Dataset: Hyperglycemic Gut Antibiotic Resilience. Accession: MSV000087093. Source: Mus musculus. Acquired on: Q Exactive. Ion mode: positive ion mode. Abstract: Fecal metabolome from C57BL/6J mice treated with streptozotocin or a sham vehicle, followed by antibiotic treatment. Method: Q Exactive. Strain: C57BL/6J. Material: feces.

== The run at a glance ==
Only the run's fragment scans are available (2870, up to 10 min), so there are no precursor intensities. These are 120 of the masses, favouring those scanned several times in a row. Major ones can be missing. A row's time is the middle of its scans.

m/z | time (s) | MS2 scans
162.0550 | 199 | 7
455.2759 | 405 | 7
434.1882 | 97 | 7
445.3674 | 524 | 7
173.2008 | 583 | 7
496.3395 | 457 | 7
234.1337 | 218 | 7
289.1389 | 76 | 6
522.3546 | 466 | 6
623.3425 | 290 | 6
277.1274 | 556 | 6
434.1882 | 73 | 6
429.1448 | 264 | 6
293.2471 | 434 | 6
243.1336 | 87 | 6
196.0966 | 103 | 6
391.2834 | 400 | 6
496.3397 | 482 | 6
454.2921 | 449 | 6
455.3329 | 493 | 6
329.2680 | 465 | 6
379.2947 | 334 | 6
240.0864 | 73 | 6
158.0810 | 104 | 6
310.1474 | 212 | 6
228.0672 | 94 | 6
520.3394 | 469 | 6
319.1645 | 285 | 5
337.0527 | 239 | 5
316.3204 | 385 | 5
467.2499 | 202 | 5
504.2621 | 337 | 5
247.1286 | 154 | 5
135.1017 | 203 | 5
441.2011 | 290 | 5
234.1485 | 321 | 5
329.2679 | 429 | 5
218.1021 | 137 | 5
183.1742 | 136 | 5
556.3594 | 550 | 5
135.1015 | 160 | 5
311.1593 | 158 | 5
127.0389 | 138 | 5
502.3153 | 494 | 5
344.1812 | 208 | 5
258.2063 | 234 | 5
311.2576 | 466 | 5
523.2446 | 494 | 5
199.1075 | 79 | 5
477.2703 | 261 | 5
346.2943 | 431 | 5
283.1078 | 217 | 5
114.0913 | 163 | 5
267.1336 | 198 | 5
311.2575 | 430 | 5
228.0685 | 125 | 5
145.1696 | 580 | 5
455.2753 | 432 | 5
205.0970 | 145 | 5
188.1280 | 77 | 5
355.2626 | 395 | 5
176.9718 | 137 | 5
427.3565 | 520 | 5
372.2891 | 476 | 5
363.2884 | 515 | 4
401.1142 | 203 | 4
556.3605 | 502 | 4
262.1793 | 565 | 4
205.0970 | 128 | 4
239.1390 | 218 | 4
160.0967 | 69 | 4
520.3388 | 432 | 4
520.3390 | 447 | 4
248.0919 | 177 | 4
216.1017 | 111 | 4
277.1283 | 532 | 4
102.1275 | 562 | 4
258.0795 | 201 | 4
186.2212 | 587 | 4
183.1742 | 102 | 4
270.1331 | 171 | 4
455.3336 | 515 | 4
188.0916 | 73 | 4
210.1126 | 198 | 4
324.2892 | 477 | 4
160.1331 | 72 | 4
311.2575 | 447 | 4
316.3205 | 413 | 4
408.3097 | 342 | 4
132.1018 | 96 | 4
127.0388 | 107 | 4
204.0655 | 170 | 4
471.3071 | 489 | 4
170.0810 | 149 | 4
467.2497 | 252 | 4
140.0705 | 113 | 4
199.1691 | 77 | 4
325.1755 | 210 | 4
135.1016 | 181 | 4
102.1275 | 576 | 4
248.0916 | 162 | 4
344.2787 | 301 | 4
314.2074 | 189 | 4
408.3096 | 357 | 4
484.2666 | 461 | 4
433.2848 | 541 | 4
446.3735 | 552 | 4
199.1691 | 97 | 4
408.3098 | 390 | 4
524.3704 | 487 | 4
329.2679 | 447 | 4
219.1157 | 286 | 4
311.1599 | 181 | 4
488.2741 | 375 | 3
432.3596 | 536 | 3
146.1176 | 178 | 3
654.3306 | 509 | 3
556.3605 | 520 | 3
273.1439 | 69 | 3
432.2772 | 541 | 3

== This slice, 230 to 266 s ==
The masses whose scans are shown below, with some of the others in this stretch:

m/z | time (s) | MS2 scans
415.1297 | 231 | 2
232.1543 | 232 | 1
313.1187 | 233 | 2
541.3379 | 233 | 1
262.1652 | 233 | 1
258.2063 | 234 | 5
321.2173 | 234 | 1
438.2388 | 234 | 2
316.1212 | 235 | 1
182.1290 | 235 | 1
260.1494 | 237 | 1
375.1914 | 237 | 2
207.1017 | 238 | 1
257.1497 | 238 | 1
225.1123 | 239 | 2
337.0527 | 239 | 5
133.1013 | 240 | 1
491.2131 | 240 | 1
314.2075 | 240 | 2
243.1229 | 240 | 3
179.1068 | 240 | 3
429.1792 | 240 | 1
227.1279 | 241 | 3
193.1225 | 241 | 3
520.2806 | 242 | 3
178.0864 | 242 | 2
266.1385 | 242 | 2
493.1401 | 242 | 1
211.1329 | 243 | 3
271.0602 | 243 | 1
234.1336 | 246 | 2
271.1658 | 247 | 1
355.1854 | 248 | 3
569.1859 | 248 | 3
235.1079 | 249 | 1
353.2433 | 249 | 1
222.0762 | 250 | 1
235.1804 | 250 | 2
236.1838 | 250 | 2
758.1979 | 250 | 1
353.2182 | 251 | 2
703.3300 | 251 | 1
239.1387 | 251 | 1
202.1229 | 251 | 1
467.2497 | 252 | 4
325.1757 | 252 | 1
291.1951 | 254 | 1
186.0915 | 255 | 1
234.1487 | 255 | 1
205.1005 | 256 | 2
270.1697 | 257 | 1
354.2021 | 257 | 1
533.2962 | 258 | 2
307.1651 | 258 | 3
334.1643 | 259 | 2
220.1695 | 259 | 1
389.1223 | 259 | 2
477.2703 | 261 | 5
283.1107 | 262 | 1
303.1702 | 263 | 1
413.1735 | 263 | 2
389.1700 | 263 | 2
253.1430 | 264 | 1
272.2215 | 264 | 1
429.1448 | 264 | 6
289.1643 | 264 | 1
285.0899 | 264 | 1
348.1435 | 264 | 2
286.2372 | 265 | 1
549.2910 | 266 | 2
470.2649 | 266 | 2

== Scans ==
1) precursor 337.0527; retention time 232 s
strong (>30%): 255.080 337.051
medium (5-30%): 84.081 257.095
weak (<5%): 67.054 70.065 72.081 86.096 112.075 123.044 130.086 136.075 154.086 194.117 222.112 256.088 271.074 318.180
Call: Neutral losses: SO3 to 257.095. Small ions: 123.044 C7H7O2+, 84.081 C5H10N+, 72.081 C4H10N+, 70.065 C4H8N+. Commonly read as 84.081 (lysine or pipecolate immonium), though other structures fit.

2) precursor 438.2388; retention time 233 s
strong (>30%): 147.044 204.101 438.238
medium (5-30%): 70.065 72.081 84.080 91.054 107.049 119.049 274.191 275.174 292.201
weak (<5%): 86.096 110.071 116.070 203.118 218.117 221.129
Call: [M+H]+ of C25H31N3O4; best candidate, uncertain: Dicoumaroyl Spermidine, O=C(C=Cc1ccc(O)cc1)NCCCCNCCCNC(=O)C=Cc1ccc(O)cc1. Confidence 0.52.
Peak assignments: m/z 438.238 C25H32N3O4+ precursor | m/z 292.201 C16H26N3O2+ | m/z 275.174 C16H23N2O2+ | m/z 274.191 C16H24N3O+ | m/z 204.101 C12H14NO2+ | m/z 147.044 C9H7O2+ | m/z 119.049 C8H7O+ | m/z 107.049 C7H7O+ | m/z 91.054 C7H7+ | m/z 84.080 C5H10N+ | m/z 72.081 C4H10N+ | m/z 70.065 C4H8N+
Possible structures for C25H31N3O4 [M+H]+ (probability): 0.52 Dicoumaroyl Spermidine, O=C(C=Cc1ccc(O)cc1)NCCCCNCCCNC(=O)C=Cc1ccc(O)cc1 | 0.09 O=C1CC(c2ccc(O)cc2)NCCCN(C(=O)C=Cc2ccc(O)cc2)CCCCN1 | 0.03 O=C1CC(c2ccc(O)cc2)NCCCCN(C(=O)C=Cc2ccc(O)cc2)CCCN1 (in silico) | 0.36 none of these

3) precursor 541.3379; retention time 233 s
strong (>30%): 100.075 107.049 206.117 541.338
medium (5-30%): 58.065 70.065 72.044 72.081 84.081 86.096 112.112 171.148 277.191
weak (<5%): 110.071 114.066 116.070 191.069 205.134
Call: Tentative composition C30H45N4O5+. Confidence 0.78.
Peak assignments: m/z 541.338 C30H45N4O5+ precursor | m/z 277.191 C16H25N2O2+ | m/z 206.117 C12H16NO2+ | m/z 171.148 C9H19N2O+ | m/z 116.070 C5H10NO2+ | m/z 112.112 C7H14N+ | m/z 110.071 C5H8N3+ | m/z 107.049 C7H7O+ | m/z 100.075 C5H10NO+ | m/z 86.096 C5H12N+ | m/z 84.081 C5H10N+ | m/z 72.081 C4H10N+ | m/z 72.044 C3H6NO+ | m/z 70.065 C4H8N+ | m/z 58.065 C3H8N+

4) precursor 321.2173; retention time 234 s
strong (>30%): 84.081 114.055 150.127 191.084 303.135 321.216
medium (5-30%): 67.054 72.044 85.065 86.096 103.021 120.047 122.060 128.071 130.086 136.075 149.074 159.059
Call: Small ions: 150.127 C10H16N+, 130.086 C6H12NO2+, 128.071 C6H10NO2+, 122.060 C7H8NO+, 114.055 C5H8NO2+, 86.096 C5H12N+, 85.065 C5H9O+, 84.081 C5H10N+, 72.044 C3H6NO+, 67.054 C5H7+. Commonly read as 84.081 (lysine or pipecolate immonium), though other structures fit.

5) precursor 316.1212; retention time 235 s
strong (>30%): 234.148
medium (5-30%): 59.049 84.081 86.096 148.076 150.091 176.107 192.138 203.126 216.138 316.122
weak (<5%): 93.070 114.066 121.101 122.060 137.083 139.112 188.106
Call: Formula candidates: C14H22NO5S+ 0.77. The first would be C14H21NO5S as [M+H]+. Under C14H22NO5S+: assigned ions: 234.148 C14H20NO2+, 216.138 C14H18NO+, 192.138 C12H18NO+, 188.106 C12H14NO+, 176.107 C11H14NO+, 150.091 C9H12NO+, 148.076 C9H10NO+, 139.112 C9H15O+, 121.101 C9H13+, 86.096 C5H12N+, 84.081 C5H10N+, 59.049 C3H7O+.

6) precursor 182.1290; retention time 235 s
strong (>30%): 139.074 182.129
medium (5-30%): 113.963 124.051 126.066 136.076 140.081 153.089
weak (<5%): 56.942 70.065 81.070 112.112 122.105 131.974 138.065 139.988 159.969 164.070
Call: Likely formula C9H15N3O ([M+H]+, ion C9H16N3O+). Confidence 0.90.
Peak assignments: m/z 182.129 C9H16N3O+ precursor | m/z 153.089 C7H11N3O+• | m/z 140.081 C6H10N3O+ | m/z 139.074 C6H9N3O+• | m/z 138.065 C6H8N3O+ | m/z 136.076 C8H10NO+ | m/z 126.066 C5H8N3O+ | m/z 124.051 C5H6N3O+ | m/z 112.112 C7H14N+ | m/z 81.070 C6H9+ | m/z 70.065 C4H8N+

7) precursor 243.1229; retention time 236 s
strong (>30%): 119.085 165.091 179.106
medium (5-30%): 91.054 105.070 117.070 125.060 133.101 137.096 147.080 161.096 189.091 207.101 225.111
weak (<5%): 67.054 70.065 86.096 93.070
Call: Composition C12H19O5+; not identified further. Confidence 1.00.
Peak assignments: m/z 225.111 C12H17O4+ | m/z 207.101 C12H15O3+ | m/z 189.091 C12H13O2+ | m/z 179.106 C11H15O2+ | m/z 165.091 C10H13O2+ | m/z 161.096 C11H13O+ | m/z 147.080 C10H11O+ | m/z 137.096 C9H13O+ | m/z 133.101 C10H13+ | m/z 125.060 C7H9O2+ | m/z 119.085 C9H11+ | m/z 117.070 C9H9+ | m/z 105.070 C8H9+ | m/z 91.054 C7H7+ | m/z 67.054 C5H7+

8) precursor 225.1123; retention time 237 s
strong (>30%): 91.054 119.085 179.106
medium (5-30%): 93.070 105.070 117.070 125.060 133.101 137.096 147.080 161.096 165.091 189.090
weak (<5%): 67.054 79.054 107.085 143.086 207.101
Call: Composition C12H17O4+; not identified further. Confidence 1.00.
Peak assignments: m/z 207.101 C12H15O3+ | m/z 189.090 C12H13O2+ | m/z 179.106 C11H15O2+ | m/z 165.091 C10H13O2+ | m/z 161.096 C11H13O+ | m/z 147.080 C10H11O+ | m/z 137.096 C9H13O+ | m/z 133.101 C10H13+ | m/z 125.060 C7H9O2+ | m/z 119.085 C9H11+ | m/z 117.070 C9H9+ | m/z 107.085 C8H11+ | m/z 105.070 C8H9+ | m/z 93.070 C7H9+ | m/z 91.054 C7H7+ | m/z 79.054 C6H7+ | m/z 67.054 C5H7+

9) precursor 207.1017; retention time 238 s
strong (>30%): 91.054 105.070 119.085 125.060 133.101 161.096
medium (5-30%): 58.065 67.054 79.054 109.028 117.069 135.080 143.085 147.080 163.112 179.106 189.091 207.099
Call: Composition C12H15O3+; not identified further. Confidence 1.00.
Peak assignments: m/z 207.099 C12H15O3+ precursor | m/z 189.091 C12H13O2+ | m/z 179.106 C11H15O2+ | m/z 163.112 C11H15O+ | m/z 161.096 C11H13O+ | m/z 147.080 C10H11O+ | m/z 143.085 C11H11+ | m/z 135.080 C9H11O+ | m/z 133.101 C10H13+ | m/z 125.060 C7H9O2+ | m/z 119.085 C9H11+ | m/z 117.069 C9H9+ | m/z 109.028 C6H5O2+ | m/z 105.070 C8H9+ | m/z 91.054 C7H7+ | m/z 79.054 C6H7+ | m/z 67.054 C5H7+

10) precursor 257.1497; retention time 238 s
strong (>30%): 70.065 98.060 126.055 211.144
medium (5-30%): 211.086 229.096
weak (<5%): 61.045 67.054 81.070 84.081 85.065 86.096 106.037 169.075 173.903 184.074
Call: Likely formula C12H20N2O4 ([M+H]+, ion C12H21N2O4+). Confidence 0.90. Likely class: Carboxylic acids and derivatives.
Peak assignments: m/z 211.144 C11H19N2O2+ | m/z 126.055 C6H8NO2+ | m/z 98.060 C5H8NO+ | m/z 70.065 C4H8N+
Possible structures for C12H20N2O4 [M+H]+ (probability): 0.16 CCC(C)C(NC(=O)CN1CCCC1=O)C(=O)O | 0.12 CCC(C)C(NC(=O)C1CCCN1C=O)C(=O)O (in silico) | 0.72 none of these

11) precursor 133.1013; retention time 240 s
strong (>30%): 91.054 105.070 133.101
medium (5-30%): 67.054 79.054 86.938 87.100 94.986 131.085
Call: Composition C10H13+; not identified further. May be an in-source fragment. Confidence 1.00.
Peak assignments: m/z 133.101 C10H13+ precursor | m/z 105.070 C8H9+ | m/z 91.054 C7H7+ | m/z 79.054 C6H7+ | m/z 67.054 C5H7+

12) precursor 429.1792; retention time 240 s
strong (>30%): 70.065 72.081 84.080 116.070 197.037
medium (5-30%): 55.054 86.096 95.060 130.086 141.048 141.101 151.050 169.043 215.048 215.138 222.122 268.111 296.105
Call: Tentative composition C18H29N4O6S+. Confidence 0.66.
Peak assignments: m/z 296.105 C13H18N3O3S+ | m/z 268.111 C12H18N3O2S+ | m/z 222.122 C11H16N3O2+ | m/z 215.138 C10H19N2O3+ | m/z 169.043 C7H9N2OS+ | m/z 151.050 C7H7N2O2+ | m/z 141.101 C7H13N2O+ | m/z 141.048 C6H9N2S+ | m/z 130.086 C6H12NO2+ | m/z 116.070 C5H10NO2+ | m/z 95.060 C5H7N2+ | m/z 86.096 C5H12N+ | m/z 84.080 C5H10N+ | m/z 72.081 C4H10N+ | m/z 70.065 C4H8N+ | m/z 55.054 C4H7+

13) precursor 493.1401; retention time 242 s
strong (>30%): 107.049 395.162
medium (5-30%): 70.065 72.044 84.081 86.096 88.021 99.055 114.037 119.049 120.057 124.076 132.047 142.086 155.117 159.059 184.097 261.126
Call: Likely formula C19H29N2O9PS ([M+H]+, ion C19H30N2O9PS+). Confidence 0.90. Likely class: Carboxylic acids and derivatives.
Peak assignments: m/z 395.162 C19H27N2O5S+ | m/z 184.097 C9H14NO3+ | m/z 159.059 C6H11N2OS+ | m/z 155.117 C8H15N2O+ | m/z 142.086 C7H12NO2+ | m/z 132.047 C5H10NOS+ | m/z 124.076 C7H10NO+ | m/z 119.049 C8H7O+ | m/z 114.037 C5H8NS+ | m/z 107.049 C7H7O+ | m/z 99.055 C4H7N2O+ | m/z 88.021 C3H6NS+ | m/z 86.096 C5H12N+ | m/z 84.081 C5H10N+ | m/z 72.044 C3H6NO+ | m/z 70.065 C4H8N+
Possible structures for C19H29N2O9PS [M+H]+ (probability): 0.19 CC(C)(COP(=O)(O)O)C(O)C(=O)NCCC(=O)NCCSC(=O)Cc1ccc(O)cc1 (in silico) | 0.81 none of these

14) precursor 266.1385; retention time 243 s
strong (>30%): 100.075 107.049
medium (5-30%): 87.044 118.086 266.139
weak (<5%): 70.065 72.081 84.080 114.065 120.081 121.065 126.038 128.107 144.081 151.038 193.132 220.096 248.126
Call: Composition C14H20NO4+; not identified further. Confidence 1.00.
Peak assignments: m/z 266.139 C14H20NO4+ precursor | m/z 118.086 C5H12NO2+ | m/z 107.049 C7H7O+ | m/z 100.075 C5H10NO+ | m/z 87.044 C4H7O2+

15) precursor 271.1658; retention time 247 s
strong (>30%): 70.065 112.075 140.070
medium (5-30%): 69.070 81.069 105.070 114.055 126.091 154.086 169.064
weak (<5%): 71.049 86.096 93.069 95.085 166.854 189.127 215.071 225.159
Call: Likely formula C13H22N2O4 ([M+H]+, ion C13H23N2O4+). Confidence 0.94. Likely class: Carboxylic acids and derivatives.
Peak assignments: m/z 225.159 C12H21N2O2+ | m/z 154.086 C8H12NO2+ | m/z 140.070 C7H10NO2+ | m/z 126.091 C7H12NO+ | m/z 114.055 C5H8NO2+ | m/z 112.075 C6H10NO+ | m/z 105.070 C8H9+ | m/z 93.069 C7H9+ | m/z 86.096 C5H12N+ | m/z 81.069 C6H9+ | m/z 71.049 C4H7O+ | m/z 70.065 C4H8N+ | m/z 69.070 C5H9+

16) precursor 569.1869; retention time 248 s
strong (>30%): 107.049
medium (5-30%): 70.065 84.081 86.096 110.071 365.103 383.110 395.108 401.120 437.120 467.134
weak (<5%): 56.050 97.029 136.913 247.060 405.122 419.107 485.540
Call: Small ions: 110.071 C5H8N3+, 107.049 C7H7O+, 86.096 C5H12N+, 84.081 C5H10N+, 70.065 C4H8N+. Commonly read as 84.081 (lysine or pipecolate immonium), 70.065 (proline immonium), though other structures fit.

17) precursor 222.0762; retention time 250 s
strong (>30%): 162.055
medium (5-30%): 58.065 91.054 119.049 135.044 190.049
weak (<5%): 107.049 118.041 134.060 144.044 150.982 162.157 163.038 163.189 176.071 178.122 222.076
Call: Tentative composition C11H12NO4+. Confidence 0.81.
Peak assignments: m/z 222.076 C11H12NO4+ precursor | m/z 190.049 C10H8NO3+ | m/z 162.055 C9H8NO2+ | m/z 144.044 C9H6NO+ | m/z 135.044 C8H7O2+ | m/z 119.049 C8H7O+ | m/z 91.054 C7H7+ | m/z 58.065 C3H8N+
Possible structures for C11H11NO4 [M+H]+ (probability): 0.12 Methyl 5-hydroxyoxindole-3-acetate, COC(=O)CC1C(=O)Nc2ccc(O)cc21 | 0.88 none of these

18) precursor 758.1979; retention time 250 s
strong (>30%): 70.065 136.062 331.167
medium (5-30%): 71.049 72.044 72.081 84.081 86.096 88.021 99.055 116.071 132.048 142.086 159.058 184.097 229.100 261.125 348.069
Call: Likely formula C25H41N7O14P2S ([M+H]+, ion C25H42N7O14P2S+). Confidence 0.93. Likely class: Fatty Acyls.
Peak assignments: m/z 159.058 C6H11N2OS+ | m/z 142.086 C7H12NO2+ | m/z 136.062 C5H6N5+ | m/z 132.048 C5H10NOS+ | m/z 116.071 C5H10NO2+ | m/z 99.055 C4H7N2O+ | m/z 88.021 C3H6NS+ | m/z 86.096 C5H12N+ | m/z 84.081 C5H10N+ | m/z 72.081 C4H10N+ | m/z 72.044 C3H6NO+ | m/z 71.049 C4H7O+ | m/z 70.065 C4H8N+
Possible structures for C25H41N7O14P2S [M+H]+ (probability): 0.18 CCCC(=O)SCCNC(=O)CCNC(=O)C(O)C(C)(C)COP(=O)(O)OP(=O)(O)OCC1OC(n2cnc3c(N)ncnc32)C(O)C1O (in silico) | 0.82 none of these

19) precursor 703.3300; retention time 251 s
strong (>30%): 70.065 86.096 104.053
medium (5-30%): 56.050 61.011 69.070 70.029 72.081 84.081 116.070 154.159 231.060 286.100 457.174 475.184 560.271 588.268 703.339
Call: Small ions: 154.159 C10H20N+, 116.070 C5H10NO2+, 86.096 C5H12N+, 84.081 C5H10N+, 72.081 C4H10N+, 70.065 C4H8N+, 70.029 C3H4NO+, 69.070 C5H9+, 56.050 C3H6N+. Commonly read as 86.096 (leucine or isoleucine immonium), 84.081 (lysine or pipecolate immonium), 70.065 (proline immonium), though other structures fit.

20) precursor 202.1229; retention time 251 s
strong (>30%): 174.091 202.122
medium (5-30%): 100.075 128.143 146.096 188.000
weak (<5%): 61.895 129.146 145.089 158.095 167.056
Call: Composition C13H16NO+; not identified further. Confidence 0.99.
Peak assignments: m/z 202.122 C13H16NO+ precursor | m/z 174.091 C11H12NO+ | m/z 146.096 C10H12N+ | m/z 100.075 C5H10NO+

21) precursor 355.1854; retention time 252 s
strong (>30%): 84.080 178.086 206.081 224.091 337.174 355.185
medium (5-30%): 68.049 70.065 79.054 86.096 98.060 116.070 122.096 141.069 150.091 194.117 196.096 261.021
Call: Likely formula C17H26N2O6 ([M+H]+, ion C17H27N2O6+). Confidence 0.90. Likely class: Carboxylic acids and derivatives.
Peak assignments: m/z 355.185 C17H27N2O6+ precursor | m/z 337.174 C17H25N2O5+ | m/z 224.091 C11H14NO4+ | m/z 206.081 C11H12NO3+ | m/z 196.096 C10H14NO3+ | m/z 194.117 C11H16NO2+ | m/z 178.086 C10H12NO2+ | m/z 150.091 C9H12NO+ | m/z 141.069 C11H9+ | m/z 122.096 C8H12N+ | m/z 116.070 C5H10NO2+ | m/z 98.060 C5H8NO+ | m/z 86.096 C5H12N+ | m/z 84.080 C5H10N+ | m/z 79.054 C6H7+ | m/z 70.065 C4H8N+ | m/z 68.049 C4H6N+

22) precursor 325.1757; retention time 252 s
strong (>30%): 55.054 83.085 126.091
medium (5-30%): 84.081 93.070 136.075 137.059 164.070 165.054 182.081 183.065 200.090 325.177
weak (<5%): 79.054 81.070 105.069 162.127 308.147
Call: Tentative composition C16H25N2O5+. Confidence 0.58.
Peak assignments: m/z 325.177 C16H25N2O5+ precursor | m/z 200.090 C9H14NO4+ | m/z 183.065 C9H11O4+ | m/z 182.081 C9H12NO3+ | m/z 165.054 C9H9O3+ | m/z 164.070 C9H10NO2+ | m/z 137.059 C8H9O2+ | m/z 136.075 C8H10NO+ | m/z 126.091 C7H12NO+ | m/z 105.069 C8H9+ | m/z 93.070 C7H9+ | m/z 84.081 C5H10N+ | m/z 83.085 C6H11+ | m/z 79.054 C6H7+ | m/z 55.054 C4H7+

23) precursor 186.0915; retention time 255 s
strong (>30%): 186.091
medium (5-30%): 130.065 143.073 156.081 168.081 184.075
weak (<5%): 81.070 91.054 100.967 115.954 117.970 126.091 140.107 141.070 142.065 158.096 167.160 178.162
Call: Ion C12H12NO+; neutral C12H11NO, RDBE 8; structure open.
Peak assignments: m/z 186.091 C12H12NO+ precursor | m/z 168.081 C12H10N+ | m/z 158.096 C11H12N+ | m/z 156.081 C11H10N+ | m/z 143.073 C10H9N+• | m/z 142.065 C10H8N+ | m/z 141.070 C11H9+ | m/z 130.065 C9H8N+ | m/z 91.054 C7H7+ | m/z 81.070 C6H9+

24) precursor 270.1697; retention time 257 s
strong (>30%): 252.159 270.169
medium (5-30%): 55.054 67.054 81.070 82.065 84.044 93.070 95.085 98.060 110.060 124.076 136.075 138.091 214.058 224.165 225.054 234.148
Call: Composition C14H24NO4+; not identified further. Confidence 0.99.
Peak assignments: m/z 270.169 C14H24NO4+ precursor | m/z 252.159 C14H22NO3+ | m/z 234.148 C14H20NO2+ | m/z 224.165 C13H22NO2+ | m/z 138.091 C8H12NO+ | m/z 136.075 C8H10NO+ | m/z 124.076 C7H10NO+ | m/z 110.060 C6H8NO+ | m/z 98.060 C5H8NO+ | m/z 95.085 C7H11+ | m/z 93.070 C7H9+ | m/z 84.044 C4H6NO+ | m/z 82.065 C5H8N+ | m/z 81.070 C6H9+ | m/z 67.054 C5H7+ | m/z 55.054 C4H7+

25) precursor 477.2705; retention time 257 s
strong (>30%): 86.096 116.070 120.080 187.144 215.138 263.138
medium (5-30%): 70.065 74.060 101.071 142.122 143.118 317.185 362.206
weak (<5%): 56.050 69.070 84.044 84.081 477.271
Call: Likely formula C24H36N4O6 ([M+H]+, ion C24H37N4O6+). Confidence 1.00. Likely class: Polypeptides.
Peak assignments: m/z 477.271 C24H37N4O6+ precursor | m/z 362.206 C19H28N3O4+ | m/z 317.185 C18H25N2O3+ | m/z 263.138 C14H19N2O3+ | m/z 215.138 C10H19N2O3+ | m/z 187.144 C9H19N2O2+ | m/z 143.118 C7H15N2O+ | m/z 142.122 C8H16NO+ | m/z 120.080 C8H10N+ | m/z 116.070 C5H10NO2+ | m/z 101.071 C4H9N2O+ | m/z 86.096 C5H12N+ | m/z 84.044 C4H6NO+ | m/z 74.060 C3H8NO+ | m/z 70.065 C4H8N+ | m/z 56.050 C3H6N+
Possible structures for C24H36N4O6 [M+H]+ (probability): 0.19 CCC(C)C(NC(=O)C(N)C(C)O)C(=O)NC(Cc1ccccc1)C(=O)N1CCCC1C(=O)O (in silico) | 0.03 CC(C)CC(NC(=O)C(N)C(C)O)C(=O)NC(Cc1ccccc1)C(=O)N1CCCC1C(=O)O (in silico) | 0.78 none of these

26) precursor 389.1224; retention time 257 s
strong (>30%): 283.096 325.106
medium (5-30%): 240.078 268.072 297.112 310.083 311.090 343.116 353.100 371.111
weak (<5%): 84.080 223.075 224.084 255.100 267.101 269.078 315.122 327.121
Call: Likely formula C20H20O8 ([M+H]+, ion C20H21O8+). Confidence 0.83.
Peak assignments: m/z 371.111 C20H19O7+ | m/z 353.100 C20H17O6+ | m/z 343.116 C19H19O6+ | m/z 325.106 C19H17O5+ | m/z 311.090 C18H15O5+ | m/z 297.112 C18H17O4+ | m/z 283.096 C17H15O4+ | m/z 268.072 C16H12O4+•

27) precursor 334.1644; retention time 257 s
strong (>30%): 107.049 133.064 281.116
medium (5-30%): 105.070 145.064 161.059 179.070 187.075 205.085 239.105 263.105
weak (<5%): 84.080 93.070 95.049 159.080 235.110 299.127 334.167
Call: Likely formula C18H20O5 ([M+NH4]+, ion C18H24NO5+). Confidence 0.99.
Peak assignments: m/z 334.167 C18H24NO5+ precursor | m/z 281.116 C18H17O3+ | m/z 263.105 C18H15O2+ | m/z 205.085 C12H13O3+ | m/z 187.075 C12H11O2+ | m/z 179.070 C10H11O3+ | m/z 161.059 C10H9O2+ | m/z 159.080 C11H11O+ | m/z 145.064 C10H9O+ | m/z 133.064 C9H9O+ | m/z 107.049 C7H7O+ | m/z 105.070 C8H9+

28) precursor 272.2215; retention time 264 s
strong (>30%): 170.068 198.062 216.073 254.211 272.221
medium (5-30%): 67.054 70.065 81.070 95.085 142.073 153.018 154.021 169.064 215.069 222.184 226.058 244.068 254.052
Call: Likely formula C15H29NO3 ([M+H]+, ion C15H30NO3+).

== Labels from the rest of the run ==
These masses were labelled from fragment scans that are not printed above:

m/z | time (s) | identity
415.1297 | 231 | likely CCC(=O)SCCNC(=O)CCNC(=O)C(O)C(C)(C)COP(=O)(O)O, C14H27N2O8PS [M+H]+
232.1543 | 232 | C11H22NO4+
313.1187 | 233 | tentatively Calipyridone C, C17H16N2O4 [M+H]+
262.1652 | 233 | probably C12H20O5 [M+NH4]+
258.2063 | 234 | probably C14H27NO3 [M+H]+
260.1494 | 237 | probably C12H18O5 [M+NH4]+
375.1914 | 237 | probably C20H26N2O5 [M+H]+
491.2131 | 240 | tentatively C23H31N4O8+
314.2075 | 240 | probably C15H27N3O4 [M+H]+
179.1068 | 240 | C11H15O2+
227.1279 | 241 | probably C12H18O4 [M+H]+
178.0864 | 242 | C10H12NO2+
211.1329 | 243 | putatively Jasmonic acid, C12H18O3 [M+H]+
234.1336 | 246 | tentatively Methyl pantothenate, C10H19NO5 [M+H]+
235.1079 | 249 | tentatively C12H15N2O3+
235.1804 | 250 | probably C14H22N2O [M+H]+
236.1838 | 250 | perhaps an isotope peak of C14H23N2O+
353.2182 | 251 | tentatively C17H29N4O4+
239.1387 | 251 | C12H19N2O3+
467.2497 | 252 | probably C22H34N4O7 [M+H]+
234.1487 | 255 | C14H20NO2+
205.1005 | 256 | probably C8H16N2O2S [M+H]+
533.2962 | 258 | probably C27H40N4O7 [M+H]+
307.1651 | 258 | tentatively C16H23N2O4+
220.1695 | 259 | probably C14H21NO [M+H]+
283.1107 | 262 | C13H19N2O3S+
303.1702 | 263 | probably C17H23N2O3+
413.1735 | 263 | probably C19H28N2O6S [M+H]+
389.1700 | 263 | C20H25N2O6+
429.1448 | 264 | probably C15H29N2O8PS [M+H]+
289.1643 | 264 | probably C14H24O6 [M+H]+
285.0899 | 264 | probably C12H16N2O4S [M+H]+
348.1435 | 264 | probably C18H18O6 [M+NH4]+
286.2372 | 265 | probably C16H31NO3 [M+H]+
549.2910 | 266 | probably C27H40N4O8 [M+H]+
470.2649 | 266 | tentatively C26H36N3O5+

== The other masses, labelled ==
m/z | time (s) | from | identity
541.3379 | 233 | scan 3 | tentatively C30H45N4O5+
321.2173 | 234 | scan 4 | unlabelled
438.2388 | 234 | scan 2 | tentatively Dicoumaroyl Spermidine, C25H31N3O4 [M+H]+
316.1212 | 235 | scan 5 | unlabelled
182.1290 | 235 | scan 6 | probably C9H15N3O [M+H]+
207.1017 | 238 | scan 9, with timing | probably [M+H-2H2O]+ of the molecule that gives 260.1494 (C12H18O5)
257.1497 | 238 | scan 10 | probably C12H20N2O4 [M+H]+
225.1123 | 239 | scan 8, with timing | probably [M+H-H2O]+ of the molecule that gives 260.1494 (C12H18O5)
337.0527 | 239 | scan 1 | unlabelled
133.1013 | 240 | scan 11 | C10H13+
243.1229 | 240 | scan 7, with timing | probably [M+H]+ of the molecule that gives 260.1494 (C12H18O5)
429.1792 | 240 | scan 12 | tentatively C18H29N4O6S+
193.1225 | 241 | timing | probably [M+H-H2O]+ of the molecule that gives 211.1329 (putatively Jasmonic acid)
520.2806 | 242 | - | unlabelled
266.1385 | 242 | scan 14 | C14H20NO4+
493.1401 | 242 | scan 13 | probably C19H29N2O9PS [M+H]+
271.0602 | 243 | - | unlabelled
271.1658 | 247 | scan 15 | probably C13H22N2O4 [M+H]+
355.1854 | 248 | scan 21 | probably C17H26N2O6 [M+H]+
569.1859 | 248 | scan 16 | unlabelled
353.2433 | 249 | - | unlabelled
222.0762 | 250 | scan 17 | tentatively C11H12NO4+
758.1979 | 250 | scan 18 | probably C25H41N7O14P2S [M+H]+
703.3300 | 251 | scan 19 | unlabelled
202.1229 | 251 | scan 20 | C13H16NO+
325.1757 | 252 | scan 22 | tentatively C16H25N2O5+
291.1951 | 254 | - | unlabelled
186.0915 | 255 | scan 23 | C12H12NO+
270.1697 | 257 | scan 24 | C14H24NO4+
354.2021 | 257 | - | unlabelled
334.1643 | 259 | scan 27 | probably C18H20O5 [M+NH4]+
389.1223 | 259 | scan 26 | probably C20H20O8 [M+H]+
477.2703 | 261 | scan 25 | probably C24H36N4O6 [M+H]+
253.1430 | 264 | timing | probably [M+H-2H2O]+ of the molecule that gives 289.1643 (C14H24O6)
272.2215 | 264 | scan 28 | probably C15H29NO3 [M+H]+

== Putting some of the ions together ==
- At 237 s, 4 masses probably come from one molecule, C12H18O5: 260.1494 [M+NH4]+, 243.1229 [M+H]+, 225.1123 [M+H-H2O]+ and 207.1017 [M+H-2H2O]+.
- At 243 s, 2 masses probably come from one molecule, putatively Jasmonic acid (C12H18O3): 211.1329 [M+H]+ and 193.1225 [M+H-H2O]+.
- At 264 s, 2 masses probably come from one molecule, C14H24O6: 289.1643 [M+H]+ and 253.1430 [M+H-2H2O]+.